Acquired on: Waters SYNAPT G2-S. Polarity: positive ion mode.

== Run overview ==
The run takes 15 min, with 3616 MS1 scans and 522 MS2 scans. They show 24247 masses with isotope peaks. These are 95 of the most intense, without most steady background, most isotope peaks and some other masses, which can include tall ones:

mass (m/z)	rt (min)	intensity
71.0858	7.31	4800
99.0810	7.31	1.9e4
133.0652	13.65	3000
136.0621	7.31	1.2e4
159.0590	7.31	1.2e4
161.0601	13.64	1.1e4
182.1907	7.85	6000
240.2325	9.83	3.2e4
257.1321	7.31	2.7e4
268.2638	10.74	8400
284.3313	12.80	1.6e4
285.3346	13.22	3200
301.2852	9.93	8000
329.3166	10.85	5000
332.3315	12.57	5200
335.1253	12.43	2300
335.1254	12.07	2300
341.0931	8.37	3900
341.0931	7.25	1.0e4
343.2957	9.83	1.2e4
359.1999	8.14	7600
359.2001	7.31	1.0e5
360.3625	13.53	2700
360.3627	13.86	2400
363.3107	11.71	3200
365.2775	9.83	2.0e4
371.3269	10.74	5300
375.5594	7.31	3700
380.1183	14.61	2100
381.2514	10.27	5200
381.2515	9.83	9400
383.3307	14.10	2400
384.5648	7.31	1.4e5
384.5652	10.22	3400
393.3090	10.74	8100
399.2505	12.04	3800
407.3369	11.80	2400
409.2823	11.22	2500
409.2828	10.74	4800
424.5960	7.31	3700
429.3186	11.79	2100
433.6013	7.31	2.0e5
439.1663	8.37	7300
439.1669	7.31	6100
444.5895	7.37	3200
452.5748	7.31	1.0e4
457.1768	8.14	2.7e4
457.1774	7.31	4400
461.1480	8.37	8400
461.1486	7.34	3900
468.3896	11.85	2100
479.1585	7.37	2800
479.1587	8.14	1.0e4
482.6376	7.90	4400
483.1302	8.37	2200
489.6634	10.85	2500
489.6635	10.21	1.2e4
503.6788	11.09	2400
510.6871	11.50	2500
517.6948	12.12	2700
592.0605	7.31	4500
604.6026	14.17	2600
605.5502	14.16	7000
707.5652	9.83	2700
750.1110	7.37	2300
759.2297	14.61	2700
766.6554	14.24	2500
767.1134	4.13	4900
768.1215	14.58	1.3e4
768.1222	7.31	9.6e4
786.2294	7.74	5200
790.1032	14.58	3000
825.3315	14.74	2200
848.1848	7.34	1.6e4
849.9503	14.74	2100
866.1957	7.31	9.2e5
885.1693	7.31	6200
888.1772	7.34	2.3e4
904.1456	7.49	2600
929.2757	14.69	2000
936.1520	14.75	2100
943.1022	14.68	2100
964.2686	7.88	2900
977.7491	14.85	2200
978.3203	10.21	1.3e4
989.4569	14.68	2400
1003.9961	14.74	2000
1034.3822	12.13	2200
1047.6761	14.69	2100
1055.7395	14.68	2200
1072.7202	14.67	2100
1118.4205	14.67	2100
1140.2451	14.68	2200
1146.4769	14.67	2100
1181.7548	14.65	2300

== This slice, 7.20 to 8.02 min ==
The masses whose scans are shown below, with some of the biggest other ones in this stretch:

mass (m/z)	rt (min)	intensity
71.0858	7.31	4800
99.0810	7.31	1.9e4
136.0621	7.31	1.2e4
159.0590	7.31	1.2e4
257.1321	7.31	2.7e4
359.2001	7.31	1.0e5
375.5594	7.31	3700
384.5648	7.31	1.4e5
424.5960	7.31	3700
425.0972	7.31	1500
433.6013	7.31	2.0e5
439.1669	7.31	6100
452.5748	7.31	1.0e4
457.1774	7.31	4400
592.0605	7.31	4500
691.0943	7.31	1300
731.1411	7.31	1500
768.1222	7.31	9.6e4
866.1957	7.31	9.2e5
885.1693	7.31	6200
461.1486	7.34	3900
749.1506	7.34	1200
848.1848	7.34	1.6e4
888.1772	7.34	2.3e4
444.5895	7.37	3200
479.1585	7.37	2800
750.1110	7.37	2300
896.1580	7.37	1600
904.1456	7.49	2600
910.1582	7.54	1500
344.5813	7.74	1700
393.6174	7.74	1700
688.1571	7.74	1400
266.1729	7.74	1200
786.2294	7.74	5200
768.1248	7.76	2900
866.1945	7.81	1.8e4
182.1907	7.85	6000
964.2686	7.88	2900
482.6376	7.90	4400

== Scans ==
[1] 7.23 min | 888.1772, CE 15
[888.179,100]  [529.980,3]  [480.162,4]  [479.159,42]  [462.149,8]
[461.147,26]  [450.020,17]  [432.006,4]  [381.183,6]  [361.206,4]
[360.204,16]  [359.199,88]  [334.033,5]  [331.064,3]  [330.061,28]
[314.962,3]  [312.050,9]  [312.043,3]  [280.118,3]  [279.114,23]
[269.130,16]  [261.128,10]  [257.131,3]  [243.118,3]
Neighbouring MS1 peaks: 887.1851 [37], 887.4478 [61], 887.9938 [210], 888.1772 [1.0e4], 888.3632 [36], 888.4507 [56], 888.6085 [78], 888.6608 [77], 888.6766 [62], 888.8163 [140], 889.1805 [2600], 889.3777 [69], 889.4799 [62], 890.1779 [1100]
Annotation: Ion C27H46N7NaO17P3S+, likely [M+Na]+ of C27H46N7O17P3S; structure open.
Possible structures for C27H46N7O17P3S [M+Na]+ (probability): 0.14 hexanoyl-CoA, CCCCCC(=O)SCCNC(=O)CCNC(=O)C(O)C(C)(C)COP(=O)(O)OP(=O)(O)OCC1OC(n2cnc3c(N)ncnc32)C(O)C1OP(=O)(O)O | 0.07 4-methylpentanoyl-CoA, CC(C)CCC(=O)SCCNC(=O)CCNC(=O)C(O)C(C)(C)COP(=O)(O)OP(=O)(O)OCC1OC(n2cnc3c(N)ncnc32)C(O)C1OP(=O)(O)O | 0.04 CCC(C)CC(=O)SCCNC(=O)CCNC(=O)C(O)C(C)(C)COP(=O)(O)OP(=O)(O)OCC1OC(n2cnc3c(N)ncnc32)C(O)C1OP(=O)(O)O | 0.03 CCC(CC)C(=O)SCCNC(=O)CCNC(=O)C(O)C(C)(C)COP(=O)(O)OP(=O)(O)OCC1OC(n2cnc3c(N)ncnc32)C(O)C1OP(=O)(O)O | 0.72 not listed

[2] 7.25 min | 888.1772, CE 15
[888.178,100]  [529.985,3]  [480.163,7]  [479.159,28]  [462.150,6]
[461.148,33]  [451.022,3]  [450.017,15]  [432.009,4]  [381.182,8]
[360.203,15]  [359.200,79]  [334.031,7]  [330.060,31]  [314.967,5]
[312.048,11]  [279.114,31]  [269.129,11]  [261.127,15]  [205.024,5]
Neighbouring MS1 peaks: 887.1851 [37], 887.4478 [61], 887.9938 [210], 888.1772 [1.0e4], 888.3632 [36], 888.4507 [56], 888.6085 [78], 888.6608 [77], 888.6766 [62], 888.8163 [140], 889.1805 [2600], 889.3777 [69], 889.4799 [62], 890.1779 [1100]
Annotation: Ion C27H46N7NaO17P3S+, likely [M+Na]+ of C27H46N7O17P3S; structure open.
Possible structures for C27H46N7O17P3S [M+Na]+ (probability): 0.14 hexanoyl-CoA, CCCCCC(=O)SCCNC(=O)CCNC(=O)C(O)C(C)(C)COP(=O)(O)OP(=O)(O)OCC1OC(n2cnc3c(N)ncnc32)C(O)C1OP(=O)(O)O | 0.07 4-methylpentanoyl-CoA, CC(C)CCC(=O)SCCNC(=O)CCNC(=O)C(O)C(C)(C)COP(=O)(O)OP(=O)(O)OCC1OC(n2cnc3c(N)ncnc32)C(O)C1OP(=O)(O)O | 0.04 CCC(C)CC(=O)SCCNC(=O)CCNC(=O)C(O)C(C)(C)COP(=O)(O)OP(=O)(O)OCC1OC(n2cnc3c(N)ncnc32)C(O)C1OP(=O)(O)O | 0.03 CCC(CC)C(=O)SCCNC(=O)CCNC(=O)C(O)C(C)(C)COP(=O)(O)OP(=O)(O)OCC1OC(n2cnc3c(N)ncnc32)C(O)C1OP(=O)(O)O | 0.72 not listed

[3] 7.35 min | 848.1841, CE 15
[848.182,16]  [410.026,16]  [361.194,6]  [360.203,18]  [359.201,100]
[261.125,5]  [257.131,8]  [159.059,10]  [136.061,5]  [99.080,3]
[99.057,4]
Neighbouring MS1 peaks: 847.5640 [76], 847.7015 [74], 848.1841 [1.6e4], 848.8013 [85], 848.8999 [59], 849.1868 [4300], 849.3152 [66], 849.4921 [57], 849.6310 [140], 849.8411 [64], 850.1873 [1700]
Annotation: Ion formula probably C27H45N7O16P3S+.
Possible structures (probability): 0.10 hexanoyl-CoA, CCCCCC(=O)SCCNC(=O)CCNC(=O)C(O)C(C)(C)COP(=O)(O)OP(=O)(O)OCC1OC(n2cnc3c(N)ncnc32)C(O)C1OP(=O)(O)O as [M+H-H2O]+ | 0.09 CCCCCC(=O)SCCNC(=O)CCNC(=O)C(O)C(C)(C)COP(=O)(O)OP(=O)(O)OCC1OC(n2cnc3c(N)ncnc32)=CC1OP(=O)(O)O as [M+H]+ (in silico) | 0.81 not listed
Peaks: 99.057 C4H7N2O+ | 159.059 C6H11N2OS+ | 848.182 C27H45N7O16P3S+ precursor

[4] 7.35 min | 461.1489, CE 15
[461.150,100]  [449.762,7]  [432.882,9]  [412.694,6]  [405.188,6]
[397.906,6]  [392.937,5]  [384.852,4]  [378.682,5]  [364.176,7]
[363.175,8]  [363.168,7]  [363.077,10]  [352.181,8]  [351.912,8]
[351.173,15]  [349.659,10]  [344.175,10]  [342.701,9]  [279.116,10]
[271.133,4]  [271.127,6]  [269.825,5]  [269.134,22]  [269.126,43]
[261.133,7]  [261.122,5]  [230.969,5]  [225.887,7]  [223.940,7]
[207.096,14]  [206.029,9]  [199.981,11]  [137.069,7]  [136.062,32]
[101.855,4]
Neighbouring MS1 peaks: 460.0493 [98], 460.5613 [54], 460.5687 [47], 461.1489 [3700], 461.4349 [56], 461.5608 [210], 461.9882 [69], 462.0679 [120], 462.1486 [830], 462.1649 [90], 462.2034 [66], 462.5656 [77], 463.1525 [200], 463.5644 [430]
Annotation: Elutes with scan 1, whose fragments include this mass, so it may be a piece broken off in the ion source. From this scan alone: Mass differences fit H3PO4 to 363.175, H3PO4 to 363.168.

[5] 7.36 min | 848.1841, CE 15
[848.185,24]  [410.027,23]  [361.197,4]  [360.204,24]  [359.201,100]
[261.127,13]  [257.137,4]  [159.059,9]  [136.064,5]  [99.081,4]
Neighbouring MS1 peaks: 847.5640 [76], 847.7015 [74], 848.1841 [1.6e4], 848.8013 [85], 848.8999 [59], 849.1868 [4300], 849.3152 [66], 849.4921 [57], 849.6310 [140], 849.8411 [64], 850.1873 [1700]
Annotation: Ion formula probably C27H45N7O16P3S+.
Possible structures (probability): 0.10 hexanoyl-CoA, CCCCCC(=O)SCCNC(=O)CCNC(=O)C(O)C(C)(C)COP(=O)(O)OP(=O)(O)OCC1OC(n2cnc3c(N)ncnc32)C(O)C1OP(=O)(O)O as [M+H-H2O]+ | 0.09 CCCCCC(=O)SCCNC(=O)CCNC(=O)C(O)C(C)(C)COP(=O)(O)OP(=O)(O)OCC1OC(n2cnc3c(N)ncnc32)=CC1OP(=O)(O)O as [M+H]+ (in silico) | 0.81 not listed
Peaks: 99.081 C6H11O+ | 159.059 C6H11N2OS+ | 848.185 C27H45N7O16P3S+ precursor

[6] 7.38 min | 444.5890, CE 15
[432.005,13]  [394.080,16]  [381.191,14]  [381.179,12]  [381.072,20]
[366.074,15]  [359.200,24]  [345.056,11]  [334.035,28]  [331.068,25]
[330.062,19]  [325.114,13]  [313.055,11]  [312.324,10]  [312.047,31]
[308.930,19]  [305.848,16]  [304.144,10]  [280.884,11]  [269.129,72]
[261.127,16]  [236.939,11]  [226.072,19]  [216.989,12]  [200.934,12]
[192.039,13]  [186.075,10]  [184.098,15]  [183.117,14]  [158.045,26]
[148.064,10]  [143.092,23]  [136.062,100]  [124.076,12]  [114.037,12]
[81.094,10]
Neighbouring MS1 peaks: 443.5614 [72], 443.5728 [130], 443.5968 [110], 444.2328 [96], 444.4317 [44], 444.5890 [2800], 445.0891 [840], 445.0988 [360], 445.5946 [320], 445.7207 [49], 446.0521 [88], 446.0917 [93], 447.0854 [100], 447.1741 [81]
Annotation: Reads as multiply charged ion. Another ion of the same compound would help confirm this.

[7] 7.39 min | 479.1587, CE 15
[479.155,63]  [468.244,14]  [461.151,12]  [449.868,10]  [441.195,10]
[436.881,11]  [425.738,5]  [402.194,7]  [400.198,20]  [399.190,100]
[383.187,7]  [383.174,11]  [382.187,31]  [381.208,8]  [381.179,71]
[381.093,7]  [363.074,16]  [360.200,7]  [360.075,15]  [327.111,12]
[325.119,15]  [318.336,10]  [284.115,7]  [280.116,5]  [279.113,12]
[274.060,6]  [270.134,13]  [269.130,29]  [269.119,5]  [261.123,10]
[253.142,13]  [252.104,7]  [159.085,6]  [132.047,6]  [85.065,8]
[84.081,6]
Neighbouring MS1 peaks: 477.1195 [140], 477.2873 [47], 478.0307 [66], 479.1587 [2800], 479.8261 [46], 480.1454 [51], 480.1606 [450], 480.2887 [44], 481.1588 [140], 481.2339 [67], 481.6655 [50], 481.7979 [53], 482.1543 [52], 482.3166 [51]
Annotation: Comes out with scan 1, which has this ion among its fragments, so it may be a piece formed before the scan. Without that clue: Mass differences fit HPO3 to 399.190, H3PO4 to 381.179.

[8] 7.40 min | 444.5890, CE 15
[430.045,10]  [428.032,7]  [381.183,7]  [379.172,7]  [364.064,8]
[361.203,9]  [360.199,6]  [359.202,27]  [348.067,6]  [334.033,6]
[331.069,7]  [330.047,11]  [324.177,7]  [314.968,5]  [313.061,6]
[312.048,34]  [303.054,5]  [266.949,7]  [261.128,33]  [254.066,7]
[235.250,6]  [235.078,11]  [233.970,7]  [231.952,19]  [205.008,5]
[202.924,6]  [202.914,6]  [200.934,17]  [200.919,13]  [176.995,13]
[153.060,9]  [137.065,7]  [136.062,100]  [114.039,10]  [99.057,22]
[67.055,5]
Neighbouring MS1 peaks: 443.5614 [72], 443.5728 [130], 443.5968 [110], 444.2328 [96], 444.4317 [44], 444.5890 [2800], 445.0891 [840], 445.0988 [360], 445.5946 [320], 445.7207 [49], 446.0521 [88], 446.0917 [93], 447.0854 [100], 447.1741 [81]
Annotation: Reads as multiply charged ion. Another ion of the same compound would help confirm this.

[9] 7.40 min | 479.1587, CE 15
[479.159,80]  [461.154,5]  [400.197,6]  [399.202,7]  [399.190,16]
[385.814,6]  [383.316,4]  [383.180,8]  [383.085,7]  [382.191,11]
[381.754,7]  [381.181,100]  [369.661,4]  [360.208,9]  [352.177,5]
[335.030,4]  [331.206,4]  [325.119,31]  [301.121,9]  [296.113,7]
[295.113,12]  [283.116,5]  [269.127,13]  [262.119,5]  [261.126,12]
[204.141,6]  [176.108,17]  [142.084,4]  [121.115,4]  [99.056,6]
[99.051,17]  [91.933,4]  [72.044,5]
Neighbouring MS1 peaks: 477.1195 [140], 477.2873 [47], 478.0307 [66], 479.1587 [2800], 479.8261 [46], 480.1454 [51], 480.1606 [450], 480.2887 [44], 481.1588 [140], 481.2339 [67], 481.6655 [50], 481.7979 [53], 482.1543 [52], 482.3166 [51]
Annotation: Appears at about the same time as scan 1, whose fragments include this mass, so it may be a piece formed before the scan. Without that clue: Mass differences fit HPO3 to 399.190, H3PO4 to 381.181. Tentative formulas, best first: C17H33N2NaO8PS+, score 0.18.

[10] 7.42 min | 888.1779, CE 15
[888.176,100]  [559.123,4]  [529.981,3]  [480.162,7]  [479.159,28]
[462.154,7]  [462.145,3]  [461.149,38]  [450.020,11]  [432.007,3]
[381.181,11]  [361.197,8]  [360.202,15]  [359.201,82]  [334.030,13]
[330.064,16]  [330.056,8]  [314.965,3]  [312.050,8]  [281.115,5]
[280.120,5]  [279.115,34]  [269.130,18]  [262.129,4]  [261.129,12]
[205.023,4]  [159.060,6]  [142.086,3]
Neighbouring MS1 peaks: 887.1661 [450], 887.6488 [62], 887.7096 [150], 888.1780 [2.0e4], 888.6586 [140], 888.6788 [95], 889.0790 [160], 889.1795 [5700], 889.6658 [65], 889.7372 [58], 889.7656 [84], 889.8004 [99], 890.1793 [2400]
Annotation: Ion C27H46N7NaO17P3S+, likely [M+Na]+ of C27H46N7O17P3S; structure open.
Possible structures for C27H46N7O17P3S [M+Na]+ (probability): 0.14 hexanoyl-CoA, CCCCCC(=O)SCCNC(=O)CCNC(=O)C(O)C(C)(C)COP(=O)(O)OP(=O)(O)OCC1OC(n2cnc3c(N)ncnc32)C(O)C1OP(=O)(O)O | 0.07 4-methylpentanoyl-CoA, CC(C)CCC(=O)SCCNC(=O)CCNC(=O)C(O)C(C)(C)COP(=O)(O)OP(=O)(O)OCC1OC(n2cnc3c(N)ncnc32)C(O)C1OP(=O)(O)O | 0.04 CCC(C)CC(=O)SCCNC(=O)CCNC(=O)C(O)C(C)(C)COP(=O)(O)OP(=O)(O)OCC1OC(n2cnc3c(N)ncnc32)C(O)C1OP(=O)(O)O | 0.03 CCC(CC)C(=O)SCCNC(=O)CCNC(=O)C(O)C(C)(C)COP(=O)(O)OP(=O)(O)OCC1OC(n2cnc3c(N)ncnc32)C(O)C1OP(=O)(O)O | 0.72 not listed

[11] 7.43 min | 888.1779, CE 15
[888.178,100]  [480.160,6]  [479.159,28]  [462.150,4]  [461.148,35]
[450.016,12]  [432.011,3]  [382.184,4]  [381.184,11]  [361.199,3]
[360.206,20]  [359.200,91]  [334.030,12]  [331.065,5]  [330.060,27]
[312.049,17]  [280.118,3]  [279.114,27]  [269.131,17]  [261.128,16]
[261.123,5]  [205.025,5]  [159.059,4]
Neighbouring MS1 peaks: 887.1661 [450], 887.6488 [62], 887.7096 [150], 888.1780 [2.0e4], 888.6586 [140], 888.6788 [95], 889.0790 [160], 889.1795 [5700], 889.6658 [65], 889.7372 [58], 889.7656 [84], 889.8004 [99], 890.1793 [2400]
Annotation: Ion C27H46N7NaO17P3S+, likely [M+Na]+ of C27H46N7O17P3S; structure open.
Possible structures for C27H46N7O17P3S [M+Na]+ (probability): 0.14 hexanoyl-CoA, CCCCCC(=O)SCCNC(=O)CCNC(=O)C(O)C(C)(C)COP(=O)(O)OP(=O)(O)OCC1OC(n2cnc3c(N)ncnc32)C(O)C1OP(=O)(O)O | 0.07 4-methylpentanoyl-CoA, CC(C)CCC(=O)SCCNC(=O)CCNC(=O)C(O)C(C)(C)COP(=O)(O)OP(=O)(O)OCC1OC(n2cnc3c(N)ncnc32)C(O)C1OP(=O)(O)O | 0.04 CCC(C)CC(=O)SCCNC(=O)CCNC(=O)C(O)C(C)(C)COP(=O)(O)OP(=O)(O)OCC1OC(n2cnc3c(N)ncnc32)C(O)C1OP(=O)(O)O | 0.03 CCC(CC)C(=O)SCCNC(=O)CCNC(=O)C(O)C(C)(C)COP(=O)(O)OP(=O)(O)OCC1OC(n2cnc3c(N)ncnc32)C(O)C1OP(=O)(O)O | 0.72 not listed

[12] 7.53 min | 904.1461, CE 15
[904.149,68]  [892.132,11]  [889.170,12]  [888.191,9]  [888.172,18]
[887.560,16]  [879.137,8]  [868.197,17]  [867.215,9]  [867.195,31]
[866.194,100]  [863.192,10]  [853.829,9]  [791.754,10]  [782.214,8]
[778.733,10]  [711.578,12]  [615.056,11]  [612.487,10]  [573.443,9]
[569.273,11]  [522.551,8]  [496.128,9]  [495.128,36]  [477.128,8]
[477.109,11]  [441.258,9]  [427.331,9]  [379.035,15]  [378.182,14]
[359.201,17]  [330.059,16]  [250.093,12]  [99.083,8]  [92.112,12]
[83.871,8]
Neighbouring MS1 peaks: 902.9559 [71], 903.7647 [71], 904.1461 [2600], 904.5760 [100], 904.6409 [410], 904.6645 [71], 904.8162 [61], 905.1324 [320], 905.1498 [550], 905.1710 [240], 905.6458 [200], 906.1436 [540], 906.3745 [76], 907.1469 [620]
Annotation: The ion is C27H46KN7O17P3S+. Another ion of the same compound would help confirm this. Much of the strong signal is not assigned to this ion.

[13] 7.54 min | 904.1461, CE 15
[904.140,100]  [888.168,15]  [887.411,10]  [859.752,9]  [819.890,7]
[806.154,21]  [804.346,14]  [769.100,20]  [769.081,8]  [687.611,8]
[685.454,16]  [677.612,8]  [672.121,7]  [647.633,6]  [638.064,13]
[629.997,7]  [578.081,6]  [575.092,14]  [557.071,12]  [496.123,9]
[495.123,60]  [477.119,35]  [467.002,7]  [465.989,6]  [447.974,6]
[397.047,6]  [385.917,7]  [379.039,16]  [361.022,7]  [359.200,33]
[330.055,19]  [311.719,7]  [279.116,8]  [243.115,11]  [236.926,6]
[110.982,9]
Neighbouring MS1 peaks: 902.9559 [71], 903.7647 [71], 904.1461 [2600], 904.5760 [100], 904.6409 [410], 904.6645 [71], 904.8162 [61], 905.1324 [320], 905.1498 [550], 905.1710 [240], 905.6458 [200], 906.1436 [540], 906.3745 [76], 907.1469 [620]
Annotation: Tentatively hexanoyl-CoA, CCCCCC(=O)SCCNC(=O)CCNC(=O)C(O)C(C)(C)COP(=O)(O)OP(=O)(O)OCC1OC(n2cnc3c(N)ncnc32)C(O)C1OP(=O)(O)O or a related isomer (C27H46N7O17P3S, [M+K]+). Another ion of the same compound would help confirm this.

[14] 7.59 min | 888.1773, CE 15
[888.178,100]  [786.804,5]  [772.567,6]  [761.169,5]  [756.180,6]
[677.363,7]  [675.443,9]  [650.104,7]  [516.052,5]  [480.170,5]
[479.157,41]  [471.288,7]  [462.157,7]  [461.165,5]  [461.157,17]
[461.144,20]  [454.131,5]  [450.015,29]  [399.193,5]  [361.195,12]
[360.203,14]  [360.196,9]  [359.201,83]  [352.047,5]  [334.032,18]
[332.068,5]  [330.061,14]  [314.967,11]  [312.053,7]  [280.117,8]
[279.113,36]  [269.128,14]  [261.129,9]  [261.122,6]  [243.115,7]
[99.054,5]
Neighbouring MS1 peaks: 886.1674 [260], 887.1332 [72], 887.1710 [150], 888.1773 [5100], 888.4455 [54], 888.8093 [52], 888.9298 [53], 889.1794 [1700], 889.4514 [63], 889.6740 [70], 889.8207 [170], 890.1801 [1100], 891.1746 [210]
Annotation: Ion C27H46N7NaO17P3S+, likely [M+Na]+ of C27H46N7O17P3S; structure open.
Possible structures for C27H46N7O17P3S [M+Na]+ (probability): 0.13 hexanoyl-CoA, CCCCCC(=O)SCCNC(=O)CCNC(=O)C(O)C(C)(C)COP(=O)(O)OP(=O)(O)OCC1OC(n2cnc3c(N)ncnc32)C(O)C1OP(=O)(O)O | 0.07 4-methylpentanoyl-CoA, CC(C)CCC(=O)SCCNC(=O)CCNC(=O)C(O)C(C)(C)COP(=O)(O)OP(=O)(O)OCC1OC(n2cnc3c(N)ncnc32)C(O)C1OP(=O)(O)O | 0.04 CCC(C)CC(=O)SCCNC(=O)CCNC(=O)C(O)C(C)(C)COP(=O)(O)OP(=O)(O)OCC1OC(n2cnc3c(N)ncnc32)C(O)C1OP(=O)(O)O | 0.03 CCC(CC)C(=O)SCCNC(=O)CCNC(=O)C(O)C(C)(C)COP(=O)(O)OP(=O)(O)OCC1OC(n2cnc3c(N)ncnc32)C(O)C1OP(=O)(O)O | 0.73 not listed

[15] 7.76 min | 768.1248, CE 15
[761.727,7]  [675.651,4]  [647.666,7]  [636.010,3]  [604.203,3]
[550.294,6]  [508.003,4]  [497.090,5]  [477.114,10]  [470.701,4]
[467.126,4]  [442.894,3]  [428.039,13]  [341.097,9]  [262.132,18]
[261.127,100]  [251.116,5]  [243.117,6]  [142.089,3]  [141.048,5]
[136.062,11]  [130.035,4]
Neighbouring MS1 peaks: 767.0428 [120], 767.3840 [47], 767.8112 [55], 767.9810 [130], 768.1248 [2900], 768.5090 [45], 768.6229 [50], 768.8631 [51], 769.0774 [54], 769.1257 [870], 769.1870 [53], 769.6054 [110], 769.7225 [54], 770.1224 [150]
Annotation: [M+H]+ of C21H36N7O16P3S: Coenzyme a, CC(C)(COP(=O)(O)OP(=O)(O)OCC1OC(n2cnc3c(N)ncnc32)C(O)C1OP(=O)(O)O)C(O)C(=O)NCCC(=O)NCCS, or an isomer much like it.
Possible structures for C21H36N7O16P3S [M+H]+ (probability): 0.45 Coenzyme a, CC(C)(COP(=O)(O)OP(=O)(O)OCC1OC(n2cnc3c(N)ncnc32)C(O)C1OP(=O)(O)O)C(O)C(=O)NCCC(=O)NCCS | 0.55 not listed

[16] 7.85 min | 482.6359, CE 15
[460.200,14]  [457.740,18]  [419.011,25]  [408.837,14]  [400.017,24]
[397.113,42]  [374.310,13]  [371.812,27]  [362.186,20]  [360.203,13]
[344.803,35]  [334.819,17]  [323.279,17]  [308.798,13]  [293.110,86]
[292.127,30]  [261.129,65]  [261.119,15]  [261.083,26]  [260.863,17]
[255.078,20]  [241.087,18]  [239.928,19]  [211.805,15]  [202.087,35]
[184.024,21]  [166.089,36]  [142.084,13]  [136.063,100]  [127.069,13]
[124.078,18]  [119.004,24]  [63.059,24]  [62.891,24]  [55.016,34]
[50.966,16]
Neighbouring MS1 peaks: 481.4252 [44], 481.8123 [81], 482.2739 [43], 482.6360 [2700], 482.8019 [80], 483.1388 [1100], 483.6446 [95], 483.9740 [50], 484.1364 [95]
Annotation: Reads as multiply charged ion. Another ion of the same compound would help confirm this.

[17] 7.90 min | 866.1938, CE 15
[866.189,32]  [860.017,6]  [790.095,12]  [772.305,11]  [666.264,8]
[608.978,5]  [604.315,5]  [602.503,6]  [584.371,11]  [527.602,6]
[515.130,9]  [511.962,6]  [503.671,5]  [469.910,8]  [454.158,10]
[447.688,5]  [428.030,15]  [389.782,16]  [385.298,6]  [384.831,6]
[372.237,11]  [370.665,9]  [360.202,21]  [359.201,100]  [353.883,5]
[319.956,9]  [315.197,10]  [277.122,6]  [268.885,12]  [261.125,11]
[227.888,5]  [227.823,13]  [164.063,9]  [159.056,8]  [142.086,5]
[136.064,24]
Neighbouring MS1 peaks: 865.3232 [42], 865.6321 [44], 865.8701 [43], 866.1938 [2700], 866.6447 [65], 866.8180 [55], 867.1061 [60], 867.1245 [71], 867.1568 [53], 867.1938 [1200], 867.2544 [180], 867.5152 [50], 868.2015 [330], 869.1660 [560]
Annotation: Tentatively hexanoyl-CoA, CCCCCC(=O)SCCNC(=O)CCNC(=O)C(O)C(C)(C)COP(=O)(O)OP(=O)(O)OCC1OC(n2cnc3c(N)ncnc32)C(O)C1OP(=O)(O)O or a related isomer (C27H46N7O17P3S, [M+H]+). Class: Fatty Acyls.
Possible structures for C27H46N7O17P3S [M+H]+ (probability): 0.25 hexanoyl-CoA, CCCCCC(=O)SCCNC(=O)CCNC(=O)C(O)C(C)(C)COP(=O)(O)OP(=O)(O)OCC1OC(n2cnc3c(N)ncnc32)C(O)C1OP(=O)(O)O | 0.22 4-methylpentanoyl-CoA, CC(C)CCC(=O)SCCNC(=O)CCNC(=O)C(O)C(C)(C)COP(=O)(O)OP(=O)(O)OCC1OC(n2cnc3c(N)ncnc32)C(O)C1OP(=O)(O)O | 0.08 CCC(C)(C)C(=O)SCCNC(=O)CCNC(=O)C(O)C(C)(C)COP(=O)(O)OP(=O)(O)OCC1OC(n2cnc3c(N)ncnc32)C(O)C1OP(=O)(O)O | 0.08 CCCC(C)C(=O)SCCNC(=O)CCNC(=O)C(O)C(C)(C)COP(=O)(O)OP(=O)(O)OCC1OC(n2cnc3c(N)ncnc32)C(O)C1OP(=O)(O)O | 0.08 CCC(CC)C(=O)SCCNC(=O)CCNC(=O)C(O)C(C)(C)COP(=O)(O)OP(=O)(O)OCC1OC(n2cnc3c(N)ncnc32)C(O)C1OP(=O)(O)O | 0.29 not listed
Peaks: 227.888 C2NO6P2S+ | 866.189 C27H47N7O17P3S+ precursor

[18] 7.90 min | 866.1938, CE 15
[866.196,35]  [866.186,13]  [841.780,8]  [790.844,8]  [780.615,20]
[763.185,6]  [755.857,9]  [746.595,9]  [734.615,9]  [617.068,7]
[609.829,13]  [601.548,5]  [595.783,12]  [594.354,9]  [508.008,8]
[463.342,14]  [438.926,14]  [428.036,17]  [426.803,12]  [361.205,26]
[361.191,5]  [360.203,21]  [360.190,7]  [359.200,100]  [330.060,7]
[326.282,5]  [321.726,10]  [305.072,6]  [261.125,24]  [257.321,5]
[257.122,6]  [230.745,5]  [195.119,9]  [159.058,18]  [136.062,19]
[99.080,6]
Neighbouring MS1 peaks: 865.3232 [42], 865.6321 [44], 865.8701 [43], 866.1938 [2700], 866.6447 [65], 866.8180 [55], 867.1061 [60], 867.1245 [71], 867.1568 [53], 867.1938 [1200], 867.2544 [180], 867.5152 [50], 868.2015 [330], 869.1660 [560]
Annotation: Tentatively hexanoyl-CoA, CCCCCC(=O)SCCNC(=O)CCNC(=O)C(O)C(C)(C)COP(=O)(O)OP(=O)(O)OCC1OC(n2cnc3c(N)ncnc32)C(O)C1OP(=O)(O)O or a related isomer (C27H46N7O17P3S, [M+H]+).
Possible structures for C27H46N7O17P3S [M+H]+ (probability): 0.33 hexanoyl-CoA, CCCCCC(=O)SCCNC(=O)CCNC(=O)C(O)C(C)(C)COP(=O)(O)OP(=O)(O)OCC1OC(n2cnc3c(N)ncnc32)C(O)C1OP(=O)(O)O | 0.23 4-methylpentanoyl-CoA, CC(C)CCC(=O)SCCNC(=O)CCNC(=O)C(O)C(C)(C)COP(=O)(O)OP(=O)(O)OCC1OC(n2cnc3c(N)ncnc32)C(O)C1OP(=O)(O)O | 0.08 CC(C)(COP(=O)(O)OP(=O)(O)OCC1OC(n2cnc3c(N)ncnc32)C(O)C1OP(=O)(O)O)C(O)C(=O)NCCC(=O)NCCSCCCCCC=O | 0.05 CCC(C)(C)C(=O)SCCNC(=O)CCNC(=O)C(O)C(C)(C)COP(=O)(O)OP(=O)(O)OCC1OC(n2cnc3c(N)ncnc32)C(O)C1OP(=O)(O)O | 0.05 CCC(CC)C(=O)SCCNC(=O)CCNC(=O)C(O)C(C)(C)COP(=O)(O)OP(=O)(O)OCC1OC(n2cnc3c(N)ncnc32)C(O)C1OP(=O)(O)O | 0.26 not listed
Peaks: 99.080 C6H11O+ | 866.186 C27H47N7O17P3S+ precursor | 866.196 C27H47N7O17P3S+ precursor

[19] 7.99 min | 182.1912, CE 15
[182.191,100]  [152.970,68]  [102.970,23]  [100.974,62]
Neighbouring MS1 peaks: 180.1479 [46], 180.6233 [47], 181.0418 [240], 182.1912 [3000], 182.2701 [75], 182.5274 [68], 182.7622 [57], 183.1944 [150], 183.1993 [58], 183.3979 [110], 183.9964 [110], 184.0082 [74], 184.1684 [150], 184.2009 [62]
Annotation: The ion is C12H24N+. This scan alone may not settle the call. Much of the strong signal is not assigned to this ion.

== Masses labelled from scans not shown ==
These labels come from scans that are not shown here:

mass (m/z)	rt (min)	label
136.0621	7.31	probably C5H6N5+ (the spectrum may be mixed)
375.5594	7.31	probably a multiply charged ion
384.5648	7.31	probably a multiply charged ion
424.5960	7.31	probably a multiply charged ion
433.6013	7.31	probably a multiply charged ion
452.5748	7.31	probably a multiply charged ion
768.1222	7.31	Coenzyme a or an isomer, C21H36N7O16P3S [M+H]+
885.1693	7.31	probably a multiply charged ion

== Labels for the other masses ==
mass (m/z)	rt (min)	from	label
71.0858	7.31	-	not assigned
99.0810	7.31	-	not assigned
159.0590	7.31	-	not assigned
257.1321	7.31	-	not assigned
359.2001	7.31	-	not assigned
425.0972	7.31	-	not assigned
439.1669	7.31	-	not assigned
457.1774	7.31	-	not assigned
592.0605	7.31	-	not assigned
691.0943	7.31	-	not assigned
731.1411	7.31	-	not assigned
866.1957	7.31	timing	probably [M+H]+ of the molecule that gives 888.1772 (C27H46N7O17P3S)
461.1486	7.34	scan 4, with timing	probably an in-source fragment of the molecule that gives 888.1772 (C27H46N7O17P3S)
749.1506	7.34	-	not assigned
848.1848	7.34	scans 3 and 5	tentatively C27H45N7O16P3S+
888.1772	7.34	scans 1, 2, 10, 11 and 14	probably C27H46N7O17P3S [M+Na]+
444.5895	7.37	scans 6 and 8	probably a multiply charged ion
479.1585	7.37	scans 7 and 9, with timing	probably an in-source fragment of the molecule that gives 888.1772 (C27H46N7O17P3S)
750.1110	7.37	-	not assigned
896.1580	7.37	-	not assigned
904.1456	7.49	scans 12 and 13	tentatively hexanoyl-CoA or an isomer, C27H46N7O17P3S [M+K]+
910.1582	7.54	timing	probably [M+2Na-H]+ of the molecule that gives 904.1456 (tentatively hexanoyl-CoA or an isomer)
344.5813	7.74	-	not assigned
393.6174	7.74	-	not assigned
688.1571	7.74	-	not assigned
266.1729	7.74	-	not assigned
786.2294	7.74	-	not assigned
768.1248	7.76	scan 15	Coenzyme a or an isomer, C21H36N7O16P3S [M+H]+
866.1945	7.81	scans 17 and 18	tentatively hexanoyl-CoA or an isomer, C27H46N7O17P3S [M+H]+
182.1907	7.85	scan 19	probably C12H24N+ (the spectrum may be mixed)
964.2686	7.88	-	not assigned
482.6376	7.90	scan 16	probably a multiply charged ion

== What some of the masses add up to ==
- At 7.34 min, 4 masses probably come from one molecule, C27H46N7O17P3S: 888.1772 [M+Na]+, 866.1957 [M+H]+, 461.1486 fragment and 479.1585 fragment.
- At 7.49 min, 2 masses probably come from one molecule, tentatively hexanoyl-CoA or an isomer (C27H46N7O17P3S): 904.1456 [M+K]+ and 910.1582 [M+2Na-H]+.